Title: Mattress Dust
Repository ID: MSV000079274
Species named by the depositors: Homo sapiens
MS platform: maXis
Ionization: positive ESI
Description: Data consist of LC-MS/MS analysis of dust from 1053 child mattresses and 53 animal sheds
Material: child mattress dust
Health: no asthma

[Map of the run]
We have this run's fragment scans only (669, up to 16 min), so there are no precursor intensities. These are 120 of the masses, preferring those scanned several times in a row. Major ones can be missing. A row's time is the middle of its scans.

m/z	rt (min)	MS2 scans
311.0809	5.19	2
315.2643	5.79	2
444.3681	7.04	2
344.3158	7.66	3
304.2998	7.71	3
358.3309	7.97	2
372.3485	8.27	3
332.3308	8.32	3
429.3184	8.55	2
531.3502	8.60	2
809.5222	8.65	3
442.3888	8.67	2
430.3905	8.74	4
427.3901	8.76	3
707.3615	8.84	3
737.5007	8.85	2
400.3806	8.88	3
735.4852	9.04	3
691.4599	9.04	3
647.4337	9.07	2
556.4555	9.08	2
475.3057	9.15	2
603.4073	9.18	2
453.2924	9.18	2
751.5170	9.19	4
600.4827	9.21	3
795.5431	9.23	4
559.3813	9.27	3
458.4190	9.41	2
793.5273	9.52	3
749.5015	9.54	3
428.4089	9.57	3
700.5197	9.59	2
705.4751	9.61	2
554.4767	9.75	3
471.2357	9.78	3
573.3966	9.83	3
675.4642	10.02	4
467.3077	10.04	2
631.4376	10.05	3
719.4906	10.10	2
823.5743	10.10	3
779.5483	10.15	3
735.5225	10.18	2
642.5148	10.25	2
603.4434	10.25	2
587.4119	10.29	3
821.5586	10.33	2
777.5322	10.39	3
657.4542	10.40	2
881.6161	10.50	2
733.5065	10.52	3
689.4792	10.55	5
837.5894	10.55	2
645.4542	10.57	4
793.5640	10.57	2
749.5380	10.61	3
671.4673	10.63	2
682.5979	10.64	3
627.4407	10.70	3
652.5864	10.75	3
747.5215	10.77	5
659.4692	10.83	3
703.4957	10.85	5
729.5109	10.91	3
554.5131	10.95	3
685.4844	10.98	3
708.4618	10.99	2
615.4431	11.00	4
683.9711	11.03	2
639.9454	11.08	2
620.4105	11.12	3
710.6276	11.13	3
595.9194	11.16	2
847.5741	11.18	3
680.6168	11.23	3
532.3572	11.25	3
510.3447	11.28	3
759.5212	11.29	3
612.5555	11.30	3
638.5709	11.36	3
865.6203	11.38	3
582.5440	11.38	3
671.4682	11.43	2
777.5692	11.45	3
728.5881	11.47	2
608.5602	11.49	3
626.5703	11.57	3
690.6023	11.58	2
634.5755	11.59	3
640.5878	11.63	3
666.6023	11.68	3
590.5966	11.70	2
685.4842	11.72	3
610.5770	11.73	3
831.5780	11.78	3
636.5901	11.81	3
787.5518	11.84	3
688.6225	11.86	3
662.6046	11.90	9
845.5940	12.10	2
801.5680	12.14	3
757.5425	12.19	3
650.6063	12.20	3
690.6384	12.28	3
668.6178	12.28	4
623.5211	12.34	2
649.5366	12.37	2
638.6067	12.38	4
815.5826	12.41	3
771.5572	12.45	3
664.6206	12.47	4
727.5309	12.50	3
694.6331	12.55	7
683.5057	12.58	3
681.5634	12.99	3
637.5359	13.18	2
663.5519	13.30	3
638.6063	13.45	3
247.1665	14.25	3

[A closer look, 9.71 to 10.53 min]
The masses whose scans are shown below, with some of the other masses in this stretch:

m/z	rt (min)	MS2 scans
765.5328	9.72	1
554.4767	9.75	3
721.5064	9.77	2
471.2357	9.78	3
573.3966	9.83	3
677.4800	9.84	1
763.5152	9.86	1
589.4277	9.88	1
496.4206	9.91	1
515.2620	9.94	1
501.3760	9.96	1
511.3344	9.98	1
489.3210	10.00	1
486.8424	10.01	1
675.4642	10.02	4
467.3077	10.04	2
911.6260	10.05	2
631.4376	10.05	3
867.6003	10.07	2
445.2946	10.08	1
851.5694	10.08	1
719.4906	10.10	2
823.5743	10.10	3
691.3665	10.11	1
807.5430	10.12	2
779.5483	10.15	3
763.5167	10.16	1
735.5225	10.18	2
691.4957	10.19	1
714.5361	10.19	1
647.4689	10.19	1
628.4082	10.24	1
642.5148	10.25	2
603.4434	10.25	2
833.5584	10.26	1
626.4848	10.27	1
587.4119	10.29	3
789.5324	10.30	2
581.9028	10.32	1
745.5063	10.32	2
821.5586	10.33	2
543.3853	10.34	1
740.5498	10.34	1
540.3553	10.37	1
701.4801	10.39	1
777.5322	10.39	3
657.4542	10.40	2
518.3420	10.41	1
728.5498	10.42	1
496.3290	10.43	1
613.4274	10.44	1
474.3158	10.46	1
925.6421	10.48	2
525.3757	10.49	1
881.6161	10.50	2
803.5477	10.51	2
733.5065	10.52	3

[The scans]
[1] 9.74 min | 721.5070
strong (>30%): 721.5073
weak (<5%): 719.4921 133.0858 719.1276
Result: Best ion formula, uncertain: C36H74NaO12+. This ion alone may not settle the call.

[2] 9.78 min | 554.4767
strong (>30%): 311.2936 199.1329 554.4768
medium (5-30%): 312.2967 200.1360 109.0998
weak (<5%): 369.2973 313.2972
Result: Tentative formulas, best first: C33H64NO5+ 0.58. Under C33H64NO5+: fragments: 311.2936 C20H39O2+, 199.1329 C11H19O3+, 109.0998 C8H13+. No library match.

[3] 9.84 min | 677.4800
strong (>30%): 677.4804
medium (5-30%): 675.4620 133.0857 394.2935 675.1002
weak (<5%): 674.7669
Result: Best ion formula, uncertain: C34H70NaO11+. This ion alone may not settle the call.

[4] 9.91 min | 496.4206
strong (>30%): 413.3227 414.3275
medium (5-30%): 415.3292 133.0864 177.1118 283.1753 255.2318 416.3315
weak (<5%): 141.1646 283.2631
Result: Ion formula C26H58NO7+; adduct and structure open. Much of the strong signal is not assigned to this ion.

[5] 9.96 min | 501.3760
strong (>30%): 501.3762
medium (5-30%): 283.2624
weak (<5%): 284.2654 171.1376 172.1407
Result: Likely formula C26H54O7 ([M+Na]+, ion C26H54NaO7+). Confidence 0.91. Likely class: Organooxygen compounds. This ion alone may not settle the call.
Assigned peaks:
  171.1376 = C10H19O2+
  283.2624 = C18H35O2+
  501.3762 = C26H54NaO7+ precursor

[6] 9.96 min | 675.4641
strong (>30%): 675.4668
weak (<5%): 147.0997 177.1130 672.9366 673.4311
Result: [M+Na]+ of C34H68O11; a weak lead is CCCCCCCCCCCCCCCC(=O)OCCOCCOCCOCCOCCOCCOCCOCCOCCO or something close to it. This ion alone may not settle the call. Confidence 0.58.
Assigned peaks:
  147.0997 = C7H15O3+
  177.1130 = C8H17O4+
  675.4668 = C34H68NaO11+ precursor

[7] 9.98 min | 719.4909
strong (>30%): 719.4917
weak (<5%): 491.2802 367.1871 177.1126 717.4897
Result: Best ion formula, uncertain: C36H72NaO12+. A better scan would help confirm this. Confidence 0.72.
Assigned peaks:
  177.1126 = C8H17O4+
  491.2802 = C22H44NaO10+
Candidates for C36H72O12 [M+Na]+, with the chance of each:
  CCCCCCCCCCCCCCCC(=O)OCCOCCOCCOCCOCCOCCOCCOCCOCCOCCO: 19%
  something else: 81%

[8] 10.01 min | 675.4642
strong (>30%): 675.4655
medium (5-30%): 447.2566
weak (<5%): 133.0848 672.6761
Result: [M+Na]+ of C34H68O11; a weak lead is CCCCCCCCCCCCCCCC(=O)OCCOCCOCCOCCOCCOCCOCCOCCOCCO or something close to it. This ion alone may not settle the call. Confidence 0.56.
Assigned peaks:
  133.0848 = C6H13O3+
  447.2566 = C20H40NaO9+
  675.4655 = C34H68NaO11+ precursor

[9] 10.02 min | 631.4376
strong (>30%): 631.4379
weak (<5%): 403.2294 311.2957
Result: [M+Na]+ of C32H64O10; a weak lead is CCCCCCCCCCCCCCCC(=O)OCCOCCOCCOCCOCCOCCOCCOCCO or something close to it. This ion alone may not settle the call. Confidence 0.68.
Assigned peaks:
  311.2957 = C20H39O2+
  403.2294 = C18H36NaO8+
  631.4379 = C32H64NaO10+ precursor

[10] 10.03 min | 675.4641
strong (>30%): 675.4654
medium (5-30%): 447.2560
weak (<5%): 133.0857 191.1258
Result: [M+Na]+ of C34H68O11; a weak lead is CCCCCCCCCCCCCCCC(=O)OCCOCCOCCOCCOCCOCCOCCOCCOCCO or something close to it. Confidence 0.58. Likely class: Fatty Acyls. This ion alone may not settle the call.
Assigned peaks:
  133.0857 = C6H13O3+
  191.1258 = C9H19O4+
  447.2560 = C20H40NaO9+
  675.4654 = C34H68NaO11+ precursor

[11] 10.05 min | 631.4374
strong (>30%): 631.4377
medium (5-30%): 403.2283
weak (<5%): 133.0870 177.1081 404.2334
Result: Best ion formula, uncertain: C32H64NaO10+. This ion alone may not settle the call. Confidence 0.66.
Assigned peaks:
  133.0870 = C6H13O3+
  403.2283 = C18H36NaO8+
  631.4377 = C32H64NaO10+ precursor

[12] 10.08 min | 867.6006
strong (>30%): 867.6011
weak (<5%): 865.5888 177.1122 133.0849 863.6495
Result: Best ion formula, uncertain: C43H88NaO15+. A better scan would help confirm this.

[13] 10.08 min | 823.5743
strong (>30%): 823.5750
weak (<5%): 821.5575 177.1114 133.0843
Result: Best ion formula, uncertain: C41H84NaO14+. This ion alone may not settle the call.

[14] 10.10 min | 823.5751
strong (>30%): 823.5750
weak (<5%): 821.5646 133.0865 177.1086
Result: Best ion formula, uncertain: C41H84NaO14+. This ion alone may not settle the call.

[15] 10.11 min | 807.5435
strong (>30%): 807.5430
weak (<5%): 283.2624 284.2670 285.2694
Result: [M+Na]+ of C40H80O14; a weak lead is CCCCCCCCCCCCCCCC(=O)OCCOCCOCCOCCOCCOCCOCCOCCOCCOCCOCCOCCO or something close to it.

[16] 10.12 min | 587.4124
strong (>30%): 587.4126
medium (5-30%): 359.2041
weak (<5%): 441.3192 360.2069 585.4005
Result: [M+Na]+ of C30H60O9; a weak lead is CCCCCCCCCCCCCCCC(=O)OCCOCCOCCOCCOCCOCCOCCO or something close to it. This ion alone may not settle the call. Confidence 0.56.
Assigned peaks:
  359.2041 = C16H32NaO7+
  441.3192 = C23H46NaO6+
  587.4126 = C30H60NaO9+ precursor

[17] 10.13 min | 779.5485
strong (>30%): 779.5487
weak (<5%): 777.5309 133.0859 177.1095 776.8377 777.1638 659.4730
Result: Best ion formula, uncertain: C39H80NaO13+. This ion alone may not settle the call.

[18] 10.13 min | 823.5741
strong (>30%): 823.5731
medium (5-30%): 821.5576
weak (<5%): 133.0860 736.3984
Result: Best ion formula, uncertain: C41H84NaO14+. This ion alone may not settle the call.

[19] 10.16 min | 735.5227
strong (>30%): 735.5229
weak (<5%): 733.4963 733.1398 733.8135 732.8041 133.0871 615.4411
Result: Ion formula C37H76NaO12+; adduct and structure open. This ion alone may not settle the call.

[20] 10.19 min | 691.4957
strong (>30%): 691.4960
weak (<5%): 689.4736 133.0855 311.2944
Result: Likely formula C35H72O11 ([M+Na]+, ion C35H72NaO11+). This ion alone may not settle the call. Confidence 0.77.
Assigned peaks:
  133.0855 = C6H13O3+
  311.2944 = C20H39O2+
  691.4960 = C35H72NaO11+ precursor

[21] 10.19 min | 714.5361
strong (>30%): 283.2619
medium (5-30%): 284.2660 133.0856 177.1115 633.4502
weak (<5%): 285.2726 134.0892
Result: [M+NH4]+ of C36H72O12; probably CCCCCCCCCCCCCCCC(=O)OCCOCCOCCOCCOCCOCCOCCOCCOCCOCCO or a near isomer. Confidence 0.73.
Assigned peaks:
  133.0856 = C6H13O3+
  177.1115 = C8H17O4+
  283.2619 = C18H35O2+
  633.4502 = C34H65O10+

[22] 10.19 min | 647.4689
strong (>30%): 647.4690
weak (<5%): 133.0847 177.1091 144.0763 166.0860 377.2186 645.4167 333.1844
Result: Likely formula C33H68O10 ([M+Na]+, ion C33H68NaO10+). A better scan would help confirm this. Confidence 0.71.
Assigned peaks:
  133.0847 = C6H13O3+
  377.2186 = C16H34NaO8+
  647.4690 = C33H68NaO10+ precursor
Candidates for C33H68O10 [M+Na]+, with the chance of each:
  CCCCCCCCCCCCCCCOCCOCCOCCOCCOCCOCCOCCOCCOCCO: 28%
  CCCCCCCCCCCCCOCCOCCOCCOCCOCCOCCOCCOCCOCCOCC: 8%
  CCCCCCCCCCCCOCC(C)OCC(C)OCC(C)OCCOCCOCCOCCOCCOCCO: 4%
  something else: 60%

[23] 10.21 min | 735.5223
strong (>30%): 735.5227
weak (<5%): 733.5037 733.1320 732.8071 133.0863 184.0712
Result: Ion formula C37H76NaO12+; adduct and structure open. This ion alone may not settle the call.

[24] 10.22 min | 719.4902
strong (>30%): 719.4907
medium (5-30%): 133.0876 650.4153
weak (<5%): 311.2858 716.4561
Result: [M+Na]+ of C36H72O12; a weak lead is CCCCCCCCCCCCCCCC(=O)OCCOCCOCCOCCOCCOCCOCCOCCOCCOCCO or something close to it. Confidence 0.69. Likely class: Fatty Acyls. This ion alone may not settle the call.
Assigned peaks:
  133.0876 = C6H13O3+
  719.4907 = C36H72NaO12+ precursor

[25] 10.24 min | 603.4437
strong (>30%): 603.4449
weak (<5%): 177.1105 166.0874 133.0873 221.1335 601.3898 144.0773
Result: Likely formula C31H64O9 ([M+Na]+, ion C31H64NaO9+). A better scan would help confirm this. Confidence 0.77.
Assigned peaks:
  221.1335 = C17H17+
  603.4449 = C31H64NaO9+ precursor
Candidates for C31H64O9 [M+Na]+, with the chance of each:
  CCCCCCCCCCCCCOCCOCCOCCOCCOCCOCCOCCOCCOCC: 12%
  CCCCCCCCCCCCCCCOCCOCCOCCOCCOCCOCCOCCOCCO: 4%
  CCCCCCCCCCCCOCC(C)OCC(C)OCC(C)OCCOCCOCCOCCOCCO: 3%
  something else: 81%

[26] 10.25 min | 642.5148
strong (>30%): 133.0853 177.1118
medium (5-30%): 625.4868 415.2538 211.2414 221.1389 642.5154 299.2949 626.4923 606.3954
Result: Elutes with scan 22, and the two masses fit one molecule, C33H68O10, as [M+Na]+ there and [M+NH4]+ here. The ion is then C33H72NO10+.
Assigned peaks:
  133.0853 = C6H13O3+
  177.1118 = C8H17O4+
  211.2414 = C15H31+
  221.1389 = C10H21O5+
  299.2949 = C19H39O2+
  415.2538 = C18H39O10+
  625.4868 = C33H69O10+ loss of NH3
  642.5154 = C33H72NO10+ precursor
Candidates for C33H68O10 [M+NH4]+, with the chance of each:
  CCCCCCCCCCCCCCCOCCOCCOCCOCCOCCOCCOCCOCCOCCO: 45%
  something else: 55%

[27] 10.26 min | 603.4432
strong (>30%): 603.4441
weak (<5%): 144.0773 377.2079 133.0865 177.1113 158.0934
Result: Likely formula C31H64O9 ([M+Na]+, ion C31H64NaO9+). Confidence 0.81.
Candidates for C31H64O9 [M+Na]+, with the chance of each:
  CCCCCCCCCCCCCOCCOCCOCCOCCOCCOCCOCCOCCOCC: 16%
  CCCCCCCCCCCCCCCOCCOCCOCCOCCOCCOCCOCCOCCO: 5%
  CCCCCCCCCCCCOCC(C)OCC(C)OCC(C)OCCOCCOCCOCCOCCO: 4%
  something else: 75%

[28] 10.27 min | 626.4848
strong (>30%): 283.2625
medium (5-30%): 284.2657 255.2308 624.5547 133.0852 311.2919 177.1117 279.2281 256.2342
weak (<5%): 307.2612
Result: [M+NH4]+ of C32H64O10; probably CCCCCCCCCCCCCCCC(=O)OCCOCCOCCOCCOCCOCCOCCOCCO or a near isomer. Confidence 0.76.
Assigned peaks:
  133.0852 = C6H13O3+
  177.1117 = C8H17O4+
  255.2308 = C16H31O2+
  283.2625 = C18H35O2+
  307.2612 = C20H35O2+
  311.2919 = C20H39O2+

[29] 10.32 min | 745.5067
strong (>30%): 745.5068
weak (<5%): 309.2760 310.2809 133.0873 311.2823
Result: Likely formula C38H74O12 ([M+Na]+, ion C38H74NaO12+). This ion alone may not settle the call. Confidence 0.93.
Assigned peaks:
  133.0873 = C6H13O3+
  745.5068 = C38H74NaO12+ precursor

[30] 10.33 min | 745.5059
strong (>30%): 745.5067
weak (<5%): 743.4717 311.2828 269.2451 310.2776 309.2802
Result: Ion formula C38H74NaO12+; adduct and structure open. This ion alone may not settle the call.

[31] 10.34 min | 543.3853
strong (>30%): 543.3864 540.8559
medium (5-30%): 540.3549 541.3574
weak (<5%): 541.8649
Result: Best ion formula, uncertain: C28H56NaO8+. This ion alone may not settle the call.

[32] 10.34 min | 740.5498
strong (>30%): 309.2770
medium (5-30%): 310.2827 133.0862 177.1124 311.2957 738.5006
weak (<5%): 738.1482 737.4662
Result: Comes out with scan 29, and the two masses fit one molecule, C38H74O12, as [M+Na]+ there and [M+NH4]+ here. The ion is then C38H78NO12+.
Assigned peaks:
  133.0862 = C6H13O3+
  177.1124 = C8H17O4+
  309.2770 = C20H37O2+
  311.2957 = C20H39O2+
Candidates for C38H74O12 [M+NH4]+, with the chance of each:
  CCCCCCCCC=CCCCCCCCC(=O)OCCOCCOCCOCCOCCOCCOCCOCCOCCOCCO (in silico): 22%
  something else: 78%

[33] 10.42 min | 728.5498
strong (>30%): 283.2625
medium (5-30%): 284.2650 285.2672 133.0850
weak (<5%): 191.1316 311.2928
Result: Tentative formulas, best first: C41H79NO7P+ 0.08. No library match.

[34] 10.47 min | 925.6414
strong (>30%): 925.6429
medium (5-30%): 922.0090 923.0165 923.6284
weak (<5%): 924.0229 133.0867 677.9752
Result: Best ion formula, uncertain: C46H94NaO16+. This ion alone may not settle the call.

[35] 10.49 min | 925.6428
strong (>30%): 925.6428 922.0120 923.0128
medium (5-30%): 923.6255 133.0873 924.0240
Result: Best ion formula, uncertain: C46H94NaO16+. This ion alone may not settle the call.

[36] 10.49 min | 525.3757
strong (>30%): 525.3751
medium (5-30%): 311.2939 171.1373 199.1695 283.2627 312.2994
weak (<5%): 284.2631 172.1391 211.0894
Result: Likely formula C28H54O7 ([M+Na]+, ion C28H54NaO7+). A better scan would help confirm this. Confidence 0.89.
Assigned peaks:
  171.1373 = C10H19O2+
  199.1695 = C12H23O2+
  283.2627 = C18H35O2+
  311.2939 = C20H39O2+
  525.3751 = C28H54NaO7+ precursor

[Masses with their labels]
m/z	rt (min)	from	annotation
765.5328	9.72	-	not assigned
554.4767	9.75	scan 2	not assigned
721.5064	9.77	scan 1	tentatively C36H74NaO12+
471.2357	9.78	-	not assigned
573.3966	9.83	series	probably a PEG-type polymer or detergent, one of a series 44.026 Da apart in neutral mass
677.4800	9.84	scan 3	tentatively C34H70NaO11+
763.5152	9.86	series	probably a PEG-type polymer or detergent, one of a series 44.026 Da apart in neutral mass
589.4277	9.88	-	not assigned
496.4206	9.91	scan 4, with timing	probably [M+NH4]+ of the molecule that gives 501.3760 (C26H54O7)
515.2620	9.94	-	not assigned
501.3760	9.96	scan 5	probably C26H54O7 [M+Na]+
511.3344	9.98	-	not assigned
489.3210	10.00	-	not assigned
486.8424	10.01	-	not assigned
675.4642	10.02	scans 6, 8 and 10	tentatively CCCCCCCCCCCCCCCC(=O)OCCOCCOCCOCCOCCOCCOCCOCCOCCO or an isomer, C34H68O11 [M+Na]+, usually a lab contaminant
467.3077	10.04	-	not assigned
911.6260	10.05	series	probably a PEG-type polymer or detergent, one of a series 44.026 Da apart in neutral mass
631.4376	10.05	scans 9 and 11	tentatively CCCCCCCCCCCCCCCC(=O)OCCOCCOCCOCCOCCOCCOCCOCCO or an isomer, C32H64O10 [M+Na]+, usually a lab contaminant
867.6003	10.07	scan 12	tentatively C43H88NaO15+, in a PEG-type series, so probably a contaminant
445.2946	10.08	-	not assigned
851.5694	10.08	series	probably a PEG-type polymer or detergent, one of a series 44.026 Da apart in neutral mass
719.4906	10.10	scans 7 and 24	tentatively CCCCCCCCCCCCCCCC(=O)OCCOCCOCCOCCOCCOCCOCCOCCOCCOCCO or an isomer, C36H72O12 [M+Na]+, usually a lab contaminant
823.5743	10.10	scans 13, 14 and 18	tentatively C41H84NaO14+, in a PEG-type series, so probably a contaminant
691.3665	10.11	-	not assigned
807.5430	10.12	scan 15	tentatively CCCCCCCCCCCCCCCC(=O)OCCOCCOCCOCCOCCOCCOCCOCCOCCOCCOCCOCCO or an isomer, C40H80O14 [M+Na]+, usually a lab contaminant
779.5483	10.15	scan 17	tentatively C39H80NaO13+, in a PEG-type series, so probably a contaminant
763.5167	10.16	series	probably a PEG-type polymer or detergent, one of a series 44.026 Da apart in neutral mass
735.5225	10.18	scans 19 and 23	probably C37H76NaO12+, in a PEG-type series, so probably a contaminant
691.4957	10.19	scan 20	probably C35H72O11 [M+Na]+, in a PEG-type series, so probably a contaminant
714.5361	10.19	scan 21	likely CCCCCCCCCCCCCCCC(=O)OCCOCCOCCOCCOCCOCCOCCOCCOCCOCCO or an isomer, C36H72O12 [M+NH4]+, usually a lab contaminant
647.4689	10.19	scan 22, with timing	probably [M+Na]+ of the molecule that gives 642.5148 (C33H68O10)
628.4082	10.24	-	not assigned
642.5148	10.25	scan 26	probably C33H68O10 [M+NH4]+
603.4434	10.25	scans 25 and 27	probably C31H64O9 [M+Na]+, in a PEG-type series, so probably a contaminant
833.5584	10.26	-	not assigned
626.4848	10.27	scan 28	likely CCCCCCCCCCCCCCCC(=O)OCCOCCOCCOCCOCCOCCOCCOCCO or an isomer, C32H64O10 [M+NH4]+, usually a lab contaminant
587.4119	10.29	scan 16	tentatively CCCCCCCCCCCCCCCC(=O)OCCOCCOCCOCCOCCOCCOCCO or an isomer, C30H60O9 [M+Na]+, usually a lab contaminant
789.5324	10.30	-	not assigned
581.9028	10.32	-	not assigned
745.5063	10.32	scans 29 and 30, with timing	probably [M+Na]+ of the molecule that gives 740.5498 (C38H74O12)
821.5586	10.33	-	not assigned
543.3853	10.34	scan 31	tentatively C28H56NaO8+, in a PEG-type series, so probably a contaminant
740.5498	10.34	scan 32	probably C38H74O12 [M+NH4]+
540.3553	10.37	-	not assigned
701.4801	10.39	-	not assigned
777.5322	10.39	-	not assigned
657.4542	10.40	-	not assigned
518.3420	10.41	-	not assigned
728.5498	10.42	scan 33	not assigned
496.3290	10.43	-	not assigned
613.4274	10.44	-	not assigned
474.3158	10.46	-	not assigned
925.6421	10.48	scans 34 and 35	tentatively C46H94NaO16+
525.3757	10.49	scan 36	probably C28H54O7 [M+Na]+
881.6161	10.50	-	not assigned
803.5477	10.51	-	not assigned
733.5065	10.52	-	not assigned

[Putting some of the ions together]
- At 9.96 min, 2 masses probably come from one molecule, C26H54O7: 501.3760 [M+Na]+ and 496.4206 [M+NH4]+.
- At 10.25 min, 2 masses probably come from one molecule, C33H68O10: 642.5148 [M+NH4]+ and 647.4689 [M+Na]+.
- At 10.34 min, 2 masses probably come from one molecule, C38H74O12: 740.5498 [M+NH4]+ and 745.5063 [M+Na]+.